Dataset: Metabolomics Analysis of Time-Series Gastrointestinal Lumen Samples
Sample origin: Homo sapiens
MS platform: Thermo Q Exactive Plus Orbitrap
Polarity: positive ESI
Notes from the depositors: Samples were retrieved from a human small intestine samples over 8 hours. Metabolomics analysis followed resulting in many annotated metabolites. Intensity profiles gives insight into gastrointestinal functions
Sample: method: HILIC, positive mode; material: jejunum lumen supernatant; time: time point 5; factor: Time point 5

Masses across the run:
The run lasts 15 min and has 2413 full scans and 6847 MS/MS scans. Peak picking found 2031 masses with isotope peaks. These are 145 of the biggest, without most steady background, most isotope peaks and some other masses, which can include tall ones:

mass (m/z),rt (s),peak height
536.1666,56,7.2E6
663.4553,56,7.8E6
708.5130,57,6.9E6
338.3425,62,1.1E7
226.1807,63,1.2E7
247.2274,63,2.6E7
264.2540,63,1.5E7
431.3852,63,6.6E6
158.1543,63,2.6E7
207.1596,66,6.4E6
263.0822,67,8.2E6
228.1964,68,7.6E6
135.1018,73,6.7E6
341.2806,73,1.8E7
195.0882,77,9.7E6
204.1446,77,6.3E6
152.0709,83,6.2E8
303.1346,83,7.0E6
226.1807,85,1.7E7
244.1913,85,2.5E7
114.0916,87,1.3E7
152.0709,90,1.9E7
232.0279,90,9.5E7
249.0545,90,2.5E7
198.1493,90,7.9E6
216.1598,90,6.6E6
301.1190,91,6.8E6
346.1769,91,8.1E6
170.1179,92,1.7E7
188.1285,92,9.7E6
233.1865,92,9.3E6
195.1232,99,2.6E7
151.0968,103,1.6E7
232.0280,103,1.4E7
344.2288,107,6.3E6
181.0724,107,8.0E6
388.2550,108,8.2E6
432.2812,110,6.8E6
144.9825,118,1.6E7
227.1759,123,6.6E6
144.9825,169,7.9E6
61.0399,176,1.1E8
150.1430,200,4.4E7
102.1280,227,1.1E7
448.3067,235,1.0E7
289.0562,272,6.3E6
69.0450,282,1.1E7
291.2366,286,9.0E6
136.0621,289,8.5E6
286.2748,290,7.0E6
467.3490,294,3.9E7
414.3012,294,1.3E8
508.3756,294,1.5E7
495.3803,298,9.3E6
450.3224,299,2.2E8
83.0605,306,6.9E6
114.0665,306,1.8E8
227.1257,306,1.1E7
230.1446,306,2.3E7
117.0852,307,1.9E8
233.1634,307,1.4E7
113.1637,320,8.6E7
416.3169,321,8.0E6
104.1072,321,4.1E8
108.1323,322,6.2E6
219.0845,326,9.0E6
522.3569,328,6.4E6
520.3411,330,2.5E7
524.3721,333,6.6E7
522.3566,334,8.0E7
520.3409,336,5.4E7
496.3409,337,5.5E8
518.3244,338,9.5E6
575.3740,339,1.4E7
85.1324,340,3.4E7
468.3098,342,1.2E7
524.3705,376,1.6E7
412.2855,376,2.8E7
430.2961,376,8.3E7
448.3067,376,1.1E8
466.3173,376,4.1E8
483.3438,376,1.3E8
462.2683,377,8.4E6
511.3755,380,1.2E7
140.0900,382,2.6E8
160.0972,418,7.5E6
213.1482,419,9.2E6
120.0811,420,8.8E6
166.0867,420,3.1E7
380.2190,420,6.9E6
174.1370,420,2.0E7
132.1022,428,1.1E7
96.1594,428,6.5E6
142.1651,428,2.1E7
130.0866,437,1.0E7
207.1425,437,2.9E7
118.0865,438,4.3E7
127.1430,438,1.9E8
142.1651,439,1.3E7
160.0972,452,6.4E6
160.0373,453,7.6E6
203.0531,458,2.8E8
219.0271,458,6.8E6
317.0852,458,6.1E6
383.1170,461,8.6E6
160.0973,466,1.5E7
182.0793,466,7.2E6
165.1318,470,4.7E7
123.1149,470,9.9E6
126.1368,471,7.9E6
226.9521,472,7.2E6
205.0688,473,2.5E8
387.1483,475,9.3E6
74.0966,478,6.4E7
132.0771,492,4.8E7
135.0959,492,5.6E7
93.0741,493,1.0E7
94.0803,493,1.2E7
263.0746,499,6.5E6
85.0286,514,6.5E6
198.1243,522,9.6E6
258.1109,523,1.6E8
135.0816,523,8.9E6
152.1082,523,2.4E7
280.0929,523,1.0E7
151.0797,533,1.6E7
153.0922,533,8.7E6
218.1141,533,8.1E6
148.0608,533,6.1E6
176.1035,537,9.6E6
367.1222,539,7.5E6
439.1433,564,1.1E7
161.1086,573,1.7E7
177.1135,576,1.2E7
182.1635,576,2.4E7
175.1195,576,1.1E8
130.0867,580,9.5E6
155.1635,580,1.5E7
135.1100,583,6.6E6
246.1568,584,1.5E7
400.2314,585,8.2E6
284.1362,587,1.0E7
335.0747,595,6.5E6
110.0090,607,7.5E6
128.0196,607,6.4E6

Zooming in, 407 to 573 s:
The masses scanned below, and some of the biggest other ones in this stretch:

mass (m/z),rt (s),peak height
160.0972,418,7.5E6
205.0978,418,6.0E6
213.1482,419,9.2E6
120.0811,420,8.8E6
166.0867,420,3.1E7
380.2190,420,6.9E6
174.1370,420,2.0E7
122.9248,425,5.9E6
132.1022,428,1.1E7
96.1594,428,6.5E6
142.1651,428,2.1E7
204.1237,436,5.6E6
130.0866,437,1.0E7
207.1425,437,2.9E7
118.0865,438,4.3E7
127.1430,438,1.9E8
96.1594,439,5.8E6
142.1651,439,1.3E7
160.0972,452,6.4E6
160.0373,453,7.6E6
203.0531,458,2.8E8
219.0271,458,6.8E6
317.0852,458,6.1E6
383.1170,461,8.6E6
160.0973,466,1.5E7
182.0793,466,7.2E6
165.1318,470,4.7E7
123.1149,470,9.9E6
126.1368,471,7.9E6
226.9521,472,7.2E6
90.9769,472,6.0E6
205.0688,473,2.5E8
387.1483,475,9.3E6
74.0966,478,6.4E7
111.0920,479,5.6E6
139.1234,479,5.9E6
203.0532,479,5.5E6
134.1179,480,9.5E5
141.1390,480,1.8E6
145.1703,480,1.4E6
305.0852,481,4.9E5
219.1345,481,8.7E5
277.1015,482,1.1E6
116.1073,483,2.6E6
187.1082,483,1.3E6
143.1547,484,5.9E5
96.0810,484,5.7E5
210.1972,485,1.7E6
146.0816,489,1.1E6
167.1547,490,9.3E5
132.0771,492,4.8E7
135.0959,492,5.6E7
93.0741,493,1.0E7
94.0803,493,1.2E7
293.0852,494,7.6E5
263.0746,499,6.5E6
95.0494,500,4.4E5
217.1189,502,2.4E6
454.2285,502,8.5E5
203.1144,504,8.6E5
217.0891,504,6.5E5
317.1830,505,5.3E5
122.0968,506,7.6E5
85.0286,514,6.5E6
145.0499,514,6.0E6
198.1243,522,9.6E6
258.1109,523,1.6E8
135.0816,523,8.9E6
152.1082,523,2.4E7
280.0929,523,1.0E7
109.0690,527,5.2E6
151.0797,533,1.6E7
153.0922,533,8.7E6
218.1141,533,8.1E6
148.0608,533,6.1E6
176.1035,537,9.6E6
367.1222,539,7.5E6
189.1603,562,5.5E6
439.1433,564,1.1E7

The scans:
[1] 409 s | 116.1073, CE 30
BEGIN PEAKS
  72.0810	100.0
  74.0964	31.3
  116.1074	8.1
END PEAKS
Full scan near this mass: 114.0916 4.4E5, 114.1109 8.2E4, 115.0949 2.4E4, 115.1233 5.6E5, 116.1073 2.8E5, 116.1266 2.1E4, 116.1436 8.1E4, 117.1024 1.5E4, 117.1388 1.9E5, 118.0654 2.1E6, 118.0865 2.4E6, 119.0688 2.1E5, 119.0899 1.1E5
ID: The ion is C6H14NO+.
Peaks: 72.0810 C4H10N+ loss of C2H4O | 74.0964 C4H12N+ loss of C2H2O | 116.1074 precursor

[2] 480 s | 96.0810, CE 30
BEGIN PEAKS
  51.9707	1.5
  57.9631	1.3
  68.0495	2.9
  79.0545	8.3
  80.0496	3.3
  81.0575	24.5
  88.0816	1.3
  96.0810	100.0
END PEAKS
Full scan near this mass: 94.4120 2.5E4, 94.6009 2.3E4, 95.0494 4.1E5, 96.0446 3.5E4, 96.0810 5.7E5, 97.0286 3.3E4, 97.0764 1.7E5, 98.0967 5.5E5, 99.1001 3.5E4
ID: The ion is C6H10N+.
Peaks: 68.0495 C4H6N+ loss of C2H4 | 79.0545 C6H7+ loss of NH3 | 80.0496 C5H6N+ loss of CH4 | 96.0810 precursor

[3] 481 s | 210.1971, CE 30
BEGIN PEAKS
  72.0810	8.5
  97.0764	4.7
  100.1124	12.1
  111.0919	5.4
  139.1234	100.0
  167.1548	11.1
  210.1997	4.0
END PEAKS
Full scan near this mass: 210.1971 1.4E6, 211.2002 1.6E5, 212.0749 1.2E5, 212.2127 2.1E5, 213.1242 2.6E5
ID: The ion is C12H24N3+.
Peaks: 72.0810 C4H10N+ | 97.0764 C5H9N2+ | 100.1124 C6H14N+ | 111.0919 C6H11N2+ loss of C6H13N | 139.1234 C8H15N2+ loss of C4H9N | 167.1548 C10H19N2+ loss of C2H5N

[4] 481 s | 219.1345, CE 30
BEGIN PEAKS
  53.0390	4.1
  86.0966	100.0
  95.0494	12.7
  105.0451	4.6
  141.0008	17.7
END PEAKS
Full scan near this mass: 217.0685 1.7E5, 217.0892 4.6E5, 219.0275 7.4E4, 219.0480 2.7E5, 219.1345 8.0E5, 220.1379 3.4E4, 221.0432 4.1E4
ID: Likely formula C9H18N2O4 ([M+H]+, ion C9H19N2O4+). Likely class: Carboxylic acids and derivatives.
Peaks: 53.0390 C4H5+ | 86.0966 C5H12N+ | 95.0494 C6H7O+ | 105.0451 C6H5N2+
Candidates for C9H18N2O4 [M+H]+, with the chance of each: Leu-Ser, CC(C)CC(N)C(=O)NC(CO)C(=O)O: 0.12 | none of these: 0.88

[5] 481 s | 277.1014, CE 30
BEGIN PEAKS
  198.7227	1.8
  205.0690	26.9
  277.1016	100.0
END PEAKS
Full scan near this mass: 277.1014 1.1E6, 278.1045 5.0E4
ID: Tentative composition C14H17N2O2S+. This ion alone may not settle the call.
Peaks: 205.0690 C12H13OS+ loss of C2H4N2O | 277.1016 precursor

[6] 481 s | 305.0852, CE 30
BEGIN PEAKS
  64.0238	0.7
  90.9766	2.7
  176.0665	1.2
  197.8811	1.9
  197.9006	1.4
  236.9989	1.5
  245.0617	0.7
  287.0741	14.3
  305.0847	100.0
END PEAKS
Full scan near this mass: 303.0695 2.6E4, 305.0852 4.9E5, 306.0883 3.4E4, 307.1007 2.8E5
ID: Precursor loses H2O to 287.0741. Candidate ion formulas, none certain: C10H18NaO9+ 0.44; C16H17O4S+ 0.11.

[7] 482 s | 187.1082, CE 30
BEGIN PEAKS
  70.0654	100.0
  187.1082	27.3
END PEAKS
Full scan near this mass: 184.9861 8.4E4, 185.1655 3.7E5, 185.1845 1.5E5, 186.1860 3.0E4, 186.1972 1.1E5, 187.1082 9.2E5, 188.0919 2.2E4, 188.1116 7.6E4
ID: Likely formula C8H14N2O3 ([M+H]+, ion C8H15N2O3+). Likely class: Carboxylic acids and derivatives.
Peaks: 70.0654 C4H8N+ | 187.1082 precursor
Candidates for C8H14N2O3 [M+H]+, with the chance of each: H-pro-ala-oh, CC(NC(=O)C1CCCN1)C(=O)O: 0.38 | Alanyl-proline, CC(N)C(=O)N1CCCC1C(=O)O: 0.04 | none of these: 0.58

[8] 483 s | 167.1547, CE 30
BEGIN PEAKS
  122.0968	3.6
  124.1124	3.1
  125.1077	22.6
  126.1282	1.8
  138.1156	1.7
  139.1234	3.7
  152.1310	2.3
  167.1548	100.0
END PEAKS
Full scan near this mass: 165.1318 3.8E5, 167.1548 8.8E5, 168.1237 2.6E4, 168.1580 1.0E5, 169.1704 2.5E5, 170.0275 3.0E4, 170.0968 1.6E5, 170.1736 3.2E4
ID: The ion is C10H19N2+.
Peaks: 122.0968 C8H12N+ loss of C2H7N | 124.1124 C8H14N+ loss of C2H5N | 125.1077 C7H13N2+ loss of C3H6 | 126.1282 C8H16N+ loss of C2H3N | 139.1234 C8H15N2+ loss of C2H4 | 167.1548 precursor

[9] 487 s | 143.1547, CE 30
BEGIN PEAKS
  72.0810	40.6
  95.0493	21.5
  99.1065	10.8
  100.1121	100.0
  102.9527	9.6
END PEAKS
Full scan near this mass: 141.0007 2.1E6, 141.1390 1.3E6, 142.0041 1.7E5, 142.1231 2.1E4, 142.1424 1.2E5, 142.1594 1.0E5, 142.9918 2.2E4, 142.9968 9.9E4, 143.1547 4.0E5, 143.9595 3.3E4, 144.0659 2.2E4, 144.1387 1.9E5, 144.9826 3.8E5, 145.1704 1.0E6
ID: The ion is C8H19N2+.
Peaks: 72.0810 C4H10N+ loss of C4H9N | 100.1121 C6H14N+ loss of C2H5N

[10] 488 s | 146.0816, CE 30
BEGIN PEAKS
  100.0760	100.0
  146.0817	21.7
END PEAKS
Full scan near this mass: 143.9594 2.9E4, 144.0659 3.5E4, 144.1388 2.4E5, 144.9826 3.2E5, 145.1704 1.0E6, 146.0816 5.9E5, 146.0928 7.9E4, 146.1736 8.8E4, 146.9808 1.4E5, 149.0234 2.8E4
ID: Likely formula C6H11NO3 ([M+H]+, ion C6H12NO3+). Likely class: Carboxylic acids and derivatives.
Peaks: 100.0760 C5H10NO+ loss of CH2O2 | 146.0817 precursor
Candidates for C6H11NO3 [M+H]+, with the chance of each: O=C(O)C1CCC(O)CN1: 0.12 | N-(2-Carboxymethyl)-morpholine, O=C(O)CN1CCOCC1: 0.05 | 2-(2-oxobutylamino)acetic acid, CCC(=O)CNCC(=O)O: 0.05 | none of these: 0.78

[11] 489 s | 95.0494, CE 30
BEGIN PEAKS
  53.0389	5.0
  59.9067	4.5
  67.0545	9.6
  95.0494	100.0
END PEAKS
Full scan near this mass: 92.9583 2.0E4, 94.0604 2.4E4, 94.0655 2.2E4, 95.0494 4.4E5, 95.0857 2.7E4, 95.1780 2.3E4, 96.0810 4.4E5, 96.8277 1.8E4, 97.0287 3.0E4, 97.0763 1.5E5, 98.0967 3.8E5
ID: The ion is C6H7O+.
Peaks: 53.0389 C4H5+ loss of C2H2O | 67.0545 C5H7+ loss of CO | 95.0494 precursor
Candidates for C6H6O [M+H]+, with the chance of each: 3-methylpenta-1,2,4-trien-1-one, C=CC(C)=C=C=O: 0.06 | bicyclo[3.1.0]hex-1(5)-en-6-one, O=c1c2c1CCC2: 0.05 | none of these: 0.89

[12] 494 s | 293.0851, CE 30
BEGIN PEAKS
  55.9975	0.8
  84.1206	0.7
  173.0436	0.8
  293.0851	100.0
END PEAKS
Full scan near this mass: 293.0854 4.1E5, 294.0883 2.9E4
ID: Tentative composition C9H18NaO9+. This ion alone may not settle the call.

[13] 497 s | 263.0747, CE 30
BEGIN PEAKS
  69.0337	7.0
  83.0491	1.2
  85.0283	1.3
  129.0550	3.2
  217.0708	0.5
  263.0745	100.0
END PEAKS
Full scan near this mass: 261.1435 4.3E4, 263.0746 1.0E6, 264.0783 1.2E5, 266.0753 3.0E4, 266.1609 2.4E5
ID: Candidate ion formulas, none certain: C14H15O3S+ 0.61; C8H16NaO8+ 0.14. Under C14H15O3S+: assigned product ions: 129.0550 C6H9O3+, 85.0283 C4H5O2+, 83.0491 C5H7O+, 69.0337 C4H5O+.

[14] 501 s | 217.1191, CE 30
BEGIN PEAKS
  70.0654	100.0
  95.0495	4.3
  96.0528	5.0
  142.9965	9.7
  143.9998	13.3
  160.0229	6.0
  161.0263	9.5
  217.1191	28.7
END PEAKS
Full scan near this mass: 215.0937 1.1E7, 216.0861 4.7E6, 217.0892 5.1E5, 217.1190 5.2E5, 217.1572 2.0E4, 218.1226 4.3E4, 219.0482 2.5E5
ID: Likely formula C9H16N2O4 ([M+H]+, ion C9H17N2O4+). Likely class: Carboxylic acids and derivatives.
Peaks: 70.0654 C4H8N+ | 95.0495 C6H7O+ | 217.1191 precursor
Candidates for C9H16N2O4 [M+H]+, with the chance of each: prolylthreonine, CC(O)C(NC(=O)C1CCCN1)C(=O)O: 0.47 | H-thr-pro-oh, CC(O)C(N)C(=O)N1CCCC1C(=O)O: 0.04 | none of these: 0.49

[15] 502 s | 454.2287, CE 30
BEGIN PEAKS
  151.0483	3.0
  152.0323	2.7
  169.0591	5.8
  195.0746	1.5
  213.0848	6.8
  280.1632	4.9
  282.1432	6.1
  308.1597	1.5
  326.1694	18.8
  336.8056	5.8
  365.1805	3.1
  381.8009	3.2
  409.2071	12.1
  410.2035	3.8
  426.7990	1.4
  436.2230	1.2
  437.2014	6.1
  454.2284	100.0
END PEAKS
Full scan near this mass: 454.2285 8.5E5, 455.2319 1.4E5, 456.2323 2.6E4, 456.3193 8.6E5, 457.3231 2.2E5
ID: Tentative composition C18H33N5NaO7+.
Peaks: 151.0483 C5H8N2NaO2+ | 152.0323 C5H7NNaO3+ | 169.0591 C5H10N2NaO3+ | 195.0746 C7H12N2NaO3+ | 213.0848 C7H14N2NaO4+ | 282.1432 C11H21N3NaO4+ | 308.1597 C13H23N3NaO4+ | 326.1694 C13H25N3NaO5+ | 365.1805 C15H26N4NaO5+ loss of C3H7NO2 | 409.2071 C17H30N4NaO6+ loss of CH3NO | 437.2014 C18H30N4NaO7+ loss of NH3 | 454.2284 precursor

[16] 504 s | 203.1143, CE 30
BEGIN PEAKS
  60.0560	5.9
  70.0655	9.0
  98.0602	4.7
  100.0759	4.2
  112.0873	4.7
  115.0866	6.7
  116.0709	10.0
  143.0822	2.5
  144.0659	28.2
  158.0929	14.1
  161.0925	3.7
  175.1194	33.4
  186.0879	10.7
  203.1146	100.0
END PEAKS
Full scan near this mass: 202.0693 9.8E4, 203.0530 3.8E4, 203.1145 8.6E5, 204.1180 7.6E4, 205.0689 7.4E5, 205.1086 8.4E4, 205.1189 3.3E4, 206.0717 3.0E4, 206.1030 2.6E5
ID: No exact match. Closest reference: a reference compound, CCC(=O)NC(CCCN=C(N)N)C(=O)O ([M+H]+ 231.1452), shifted by -28.0313 (-C2H4). Likely C7H14N4O3, observed as [M+H]+. The link is tentative.
Peaks: 70.0655 C4H8N+ | 98.0602 C5H8NO+ | 100.0759 C5H10NO+ | 112.0873 C5H10N3+ loss of C2H5NO3 | 115.0866 C5H11N2O+ loss of C2H4N2O2 | 116.0709 C5H10NO2+ loss of C2H5N3O | 143.0822 C6H11N2O2+ loss of CH4N2O | 144.0659 C6H10NO3+ loss of CH5N3 | 158.0929 C6H12N3O2+ loss of CH3NO | 161.0925 C6H13N2O3+ loss of CH2N2 | 175.1194 C6H15N4O2+ loss of CO | 186.0879 C7H12N3O3+ loss of NH3 | 203.1146 precursor

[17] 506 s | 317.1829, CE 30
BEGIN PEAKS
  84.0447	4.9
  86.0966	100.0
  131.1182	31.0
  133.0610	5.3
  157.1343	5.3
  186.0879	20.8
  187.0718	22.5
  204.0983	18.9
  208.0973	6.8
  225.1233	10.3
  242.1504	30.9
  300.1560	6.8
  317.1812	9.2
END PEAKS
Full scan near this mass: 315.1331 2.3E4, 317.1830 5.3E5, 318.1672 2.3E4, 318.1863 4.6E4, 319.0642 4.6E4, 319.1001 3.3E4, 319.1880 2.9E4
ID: Likely formula C13H24N4O5 ([M+H]+, ion C13H25N4O5+). Likely class: Polypeptides.
Peaks: 84.0447 C4H6NO+ | 86.0966 C5H12N+ | 131.1182 C6H15N2O+ | 133.0610 C4H9N2O3+ | 157.1343 C8H17N2O+ | 186.0879 C7H12N3O3+ | 187.0718 C7H11N2O4+ | 204.0983 C7H14N3O4+ | 208.0973 C11H14NO3+ | 225.1233 C11H17N2O3+ loss of C2H8N2O2 | 242.1504 C11H20N3O3+ loss of C2H5NO2 | 300.1560 C13H22N3O5+ loss of NH3 | 317.1812 precursor

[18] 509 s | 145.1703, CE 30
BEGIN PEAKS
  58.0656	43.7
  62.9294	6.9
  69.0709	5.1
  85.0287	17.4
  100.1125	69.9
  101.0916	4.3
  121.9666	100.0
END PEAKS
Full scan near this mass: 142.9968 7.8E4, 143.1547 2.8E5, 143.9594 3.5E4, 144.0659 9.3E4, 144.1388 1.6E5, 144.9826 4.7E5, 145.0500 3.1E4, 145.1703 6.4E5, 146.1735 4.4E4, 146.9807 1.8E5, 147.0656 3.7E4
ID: Tentative composition C8H21N2+. This scan alone may not settle the call. Much of the strong signal is not assigned to this ion.

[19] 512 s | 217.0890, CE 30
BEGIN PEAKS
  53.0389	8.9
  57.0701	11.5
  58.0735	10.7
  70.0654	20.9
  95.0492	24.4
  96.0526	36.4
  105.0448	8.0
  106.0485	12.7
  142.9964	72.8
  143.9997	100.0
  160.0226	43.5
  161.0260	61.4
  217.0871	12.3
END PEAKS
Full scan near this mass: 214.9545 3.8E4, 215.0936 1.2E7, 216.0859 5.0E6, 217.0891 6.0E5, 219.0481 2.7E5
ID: Likely magnesium adduct ion: MgC4H16N3O4Na+.

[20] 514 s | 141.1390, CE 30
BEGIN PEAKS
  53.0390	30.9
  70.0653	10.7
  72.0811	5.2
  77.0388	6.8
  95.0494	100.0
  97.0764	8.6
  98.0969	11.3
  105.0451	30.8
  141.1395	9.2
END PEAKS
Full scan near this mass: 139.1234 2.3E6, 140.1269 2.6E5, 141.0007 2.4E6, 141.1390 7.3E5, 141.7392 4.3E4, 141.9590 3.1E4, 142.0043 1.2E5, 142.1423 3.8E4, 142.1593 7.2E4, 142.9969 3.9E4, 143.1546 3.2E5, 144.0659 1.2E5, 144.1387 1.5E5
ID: Likely formula C8H16N2 ([M+H]+, ion C8H17N2+). Much of the strong signal is not assigned to this ion. The spectrum may be mixed.

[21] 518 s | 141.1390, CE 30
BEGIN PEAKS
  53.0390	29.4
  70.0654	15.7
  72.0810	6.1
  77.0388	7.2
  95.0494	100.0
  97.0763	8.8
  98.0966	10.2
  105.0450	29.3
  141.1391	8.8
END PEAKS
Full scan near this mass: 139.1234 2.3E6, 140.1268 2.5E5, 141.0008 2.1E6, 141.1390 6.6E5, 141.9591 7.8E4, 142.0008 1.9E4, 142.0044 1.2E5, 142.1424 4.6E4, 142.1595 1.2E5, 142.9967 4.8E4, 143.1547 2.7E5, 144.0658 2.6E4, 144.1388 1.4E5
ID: Likely formula C8H16N2 ([M+H]+, ion C8H17N2+). Much of the strong signal is not assigned to this ion. The spectrum may be mixed.

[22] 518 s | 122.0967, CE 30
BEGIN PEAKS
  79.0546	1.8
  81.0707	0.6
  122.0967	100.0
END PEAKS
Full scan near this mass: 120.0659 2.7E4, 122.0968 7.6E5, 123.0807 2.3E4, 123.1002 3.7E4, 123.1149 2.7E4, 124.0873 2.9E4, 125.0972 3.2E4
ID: The ion is C8H12N+. This scan alone may not settle the call.
Peaks: 79.0546 C6H7+ loss of C2H5N | 81.0707 C6H9+ loss of C2H3N | 122.0967 precursor

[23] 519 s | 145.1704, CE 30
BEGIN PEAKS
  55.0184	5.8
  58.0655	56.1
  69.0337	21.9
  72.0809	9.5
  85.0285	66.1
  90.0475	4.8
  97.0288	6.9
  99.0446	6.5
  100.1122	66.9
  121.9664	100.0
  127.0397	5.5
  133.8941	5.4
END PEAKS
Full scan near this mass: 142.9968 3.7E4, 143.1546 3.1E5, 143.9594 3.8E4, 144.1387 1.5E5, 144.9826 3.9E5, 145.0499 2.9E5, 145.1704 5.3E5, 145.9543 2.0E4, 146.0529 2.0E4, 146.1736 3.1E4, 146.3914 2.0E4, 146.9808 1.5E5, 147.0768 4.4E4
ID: Likely formula C8H20N2 ([M+H]+, ion C8H21N2+). Much of the strong signal is not assigned to this ion. The spectrum may be mixed.

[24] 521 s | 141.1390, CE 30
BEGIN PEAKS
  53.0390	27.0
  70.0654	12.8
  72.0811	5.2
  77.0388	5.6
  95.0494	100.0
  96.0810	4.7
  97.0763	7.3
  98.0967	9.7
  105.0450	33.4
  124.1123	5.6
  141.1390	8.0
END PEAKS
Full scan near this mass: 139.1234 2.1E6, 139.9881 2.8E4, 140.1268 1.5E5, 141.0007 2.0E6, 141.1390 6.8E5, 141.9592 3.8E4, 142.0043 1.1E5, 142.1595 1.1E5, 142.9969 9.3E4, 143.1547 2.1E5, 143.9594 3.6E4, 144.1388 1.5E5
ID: Likely formula C8H16N2 ([M+H]+, ion C8H17N2+). Much of the strong signal is not assigned to this ion. The spectrum may be mixed.

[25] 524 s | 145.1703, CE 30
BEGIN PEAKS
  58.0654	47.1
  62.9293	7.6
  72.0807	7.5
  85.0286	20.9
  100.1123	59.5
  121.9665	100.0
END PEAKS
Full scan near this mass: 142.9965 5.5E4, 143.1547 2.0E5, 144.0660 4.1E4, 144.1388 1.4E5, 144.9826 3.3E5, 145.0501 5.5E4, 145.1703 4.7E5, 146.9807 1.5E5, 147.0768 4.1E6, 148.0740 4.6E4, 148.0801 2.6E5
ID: Likely formula C8H20N2 ([M+H]+, ion C8H21N2+). Much of the strong signal is not assigned to this ion.

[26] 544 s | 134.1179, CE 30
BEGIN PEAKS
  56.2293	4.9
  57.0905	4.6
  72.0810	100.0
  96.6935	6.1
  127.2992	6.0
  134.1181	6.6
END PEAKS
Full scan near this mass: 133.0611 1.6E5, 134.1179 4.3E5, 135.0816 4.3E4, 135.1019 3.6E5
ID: Likely formula C6H15NO2 ([M+H]+, ion C6H16NO2+). This scan alone may not settle the call.
Peaks: 72.0810 C4H10N+ loss of C2H6O2 | 134.1181 precursor
Candidates for C6H15NO2 [M+H]+, with the chance of each: 2-(2-(Dimethylamino)ethoxy)ethanol, CN(C)CCOCCO: 0.11 | 2-(3-amino-2-methylpropoxy)ethanol, CC(CN)COCCO: 0.04 | none of these: 0.85

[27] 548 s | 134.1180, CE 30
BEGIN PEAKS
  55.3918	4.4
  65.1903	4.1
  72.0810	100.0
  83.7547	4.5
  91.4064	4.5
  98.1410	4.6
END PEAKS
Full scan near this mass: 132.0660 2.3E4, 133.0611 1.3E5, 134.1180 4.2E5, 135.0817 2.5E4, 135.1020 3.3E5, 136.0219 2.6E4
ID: Likely formula C6H15NO2 ([M+H]+, ion C6H16NO2+). This scan alone may not settle the call.
Peaks: 72.0810 C4H10N+ loss of C2H6O2

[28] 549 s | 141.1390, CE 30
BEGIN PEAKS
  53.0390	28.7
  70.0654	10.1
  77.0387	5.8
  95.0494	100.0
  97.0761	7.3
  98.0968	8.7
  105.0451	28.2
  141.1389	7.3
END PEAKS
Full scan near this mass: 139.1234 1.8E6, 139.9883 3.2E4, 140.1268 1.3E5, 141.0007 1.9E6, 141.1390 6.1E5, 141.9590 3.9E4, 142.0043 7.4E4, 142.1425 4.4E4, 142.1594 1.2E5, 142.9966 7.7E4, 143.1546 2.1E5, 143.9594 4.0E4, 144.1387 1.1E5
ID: Likely formula C8H16N2 ([M+H]+, ion C8H17N2+). Much of the strong signal is not assigned to this ion. The spectrum may be mixed.

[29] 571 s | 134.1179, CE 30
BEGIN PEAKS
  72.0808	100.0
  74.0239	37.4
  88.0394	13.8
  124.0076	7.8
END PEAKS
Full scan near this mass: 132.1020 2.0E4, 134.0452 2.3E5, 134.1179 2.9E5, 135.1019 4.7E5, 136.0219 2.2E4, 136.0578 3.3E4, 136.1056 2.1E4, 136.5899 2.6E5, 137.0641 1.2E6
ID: Likely formula C6H15NO2 ([M+H]+, ion C6H16NO2+).
Peaks: 72.0808 C4H10N+ loss of C2H6O2
Candidates for C6H15NO2 [M+H]+, with the chance of each: 2-(propylamino)propane-1,1-diol, CCCNC(C)C(O)O: 0.10 | none of these: 0.90

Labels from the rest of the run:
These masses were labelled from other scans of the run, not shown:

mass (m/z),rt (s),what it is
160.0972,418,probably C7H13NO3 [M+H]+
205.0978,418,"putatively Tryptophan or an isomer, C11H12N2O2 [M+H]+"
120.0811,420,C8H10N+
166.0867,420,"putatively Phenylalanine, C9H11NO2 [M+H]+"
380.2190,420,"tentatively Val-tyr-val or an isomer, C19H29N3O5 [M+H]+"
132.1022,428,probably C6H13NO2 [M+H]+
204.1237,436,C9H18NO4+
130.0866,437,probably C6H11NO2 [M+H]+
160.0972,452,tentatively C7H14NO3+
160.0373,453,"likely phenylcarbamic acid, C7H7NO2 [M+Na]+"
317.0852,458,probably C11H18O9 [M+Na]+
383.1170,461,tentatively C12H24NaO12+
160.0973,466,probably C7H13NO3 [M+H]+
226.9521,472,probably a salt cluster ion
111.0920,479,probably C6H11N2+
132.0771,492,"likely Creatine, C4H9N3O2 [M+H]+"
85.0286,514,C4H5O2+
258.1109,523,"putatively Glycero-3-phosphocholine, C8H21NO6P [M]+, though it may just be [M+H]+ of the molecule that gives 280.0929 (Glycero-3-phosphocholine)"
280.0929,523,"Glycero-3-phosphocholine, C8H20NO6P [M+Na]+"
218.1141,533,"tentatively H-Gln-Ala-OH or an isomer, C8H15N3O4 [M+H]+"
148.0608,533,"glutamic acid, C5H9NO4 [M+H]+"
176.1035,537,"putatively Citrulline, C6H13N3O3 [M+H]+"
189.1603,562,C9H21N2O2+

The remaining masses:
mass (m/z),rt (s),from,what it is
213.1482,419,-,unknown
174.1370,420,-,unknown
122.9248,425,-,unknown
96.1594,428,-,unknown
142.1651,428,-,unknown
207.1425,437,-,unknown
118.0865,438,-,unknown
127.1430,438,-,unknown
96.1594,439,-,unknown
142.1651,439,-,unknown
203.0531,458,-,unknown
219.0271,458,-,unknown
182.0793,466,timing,probably [M+Na]+ of the molecule that gives 160.0973 (C7H13NO3)
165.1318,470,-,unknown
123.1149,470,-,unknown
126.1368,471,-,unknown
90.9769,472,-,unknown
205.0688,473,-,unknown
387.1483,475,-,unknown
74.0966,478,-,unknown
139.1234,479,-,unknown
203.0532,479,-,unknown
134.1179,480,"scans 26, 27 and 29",probably C6H15NO2 [M+H]+
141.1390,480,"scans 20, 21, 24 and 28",probably C8H16N2 [M+H]+ (the spectrum may be mixed)
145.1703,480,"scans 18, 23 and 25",probably C8H20N2 [M+H]+ (the spectrum may be mixed)
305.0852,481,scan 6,unknown
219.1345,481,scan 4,probably C9H18N2O4 [M+H]+
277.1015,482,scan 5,tentatively C14H17N2O2S+
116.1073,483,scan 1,C6H14NO+
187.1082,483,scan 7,probably C8H14N2O3 [M+H]+
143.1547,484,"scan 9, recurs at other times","C8H19N2+ (perhaps background, or a peak's tail)"
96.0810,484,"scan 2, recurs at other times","C6H10N+ (perhaps background, or a peak's tail)"
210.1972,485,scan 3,C12H24N3+
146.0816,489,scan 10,probably C6H11NO3 [M+H]+
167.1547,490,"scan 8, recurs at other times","C10H19N2+ (perhaps background, or a peak's tail)"
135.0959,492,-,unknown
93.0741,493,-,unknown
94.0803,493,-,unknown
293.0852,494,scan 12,tentatively C9H18NaO9+
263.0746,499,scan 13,unknown
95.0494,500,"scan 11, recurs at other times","C6H7O+ (perhaps background, or a peak's tail)"
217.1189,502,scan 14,probably C9H16N2O4 [M+H]+
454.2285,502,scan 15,tentatively C18H33N5NaO7+
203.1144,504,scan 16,probably C7H14N4O3 [M+H]+
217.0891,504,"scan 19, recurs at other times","probably a magnesium adduct ion (perhaps background, or a peak's tail)"
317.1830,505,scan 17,probably C13H24N4O5 [M+H]+
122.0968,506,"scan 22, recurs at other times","probably C8H12N+ (perhaps background, or a peak's tail)"
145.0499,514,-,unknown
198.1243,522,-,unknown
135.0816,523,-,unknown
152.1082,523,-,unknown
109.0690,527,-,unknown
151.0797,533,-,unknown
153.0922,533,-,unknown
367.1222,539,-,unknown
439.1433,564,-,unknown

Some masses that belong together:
- At 466 s, 2 masses probably come from one molecule, C7H13NO3: 160.0973 [M+H]+ and 182.0793 [M+Na]+.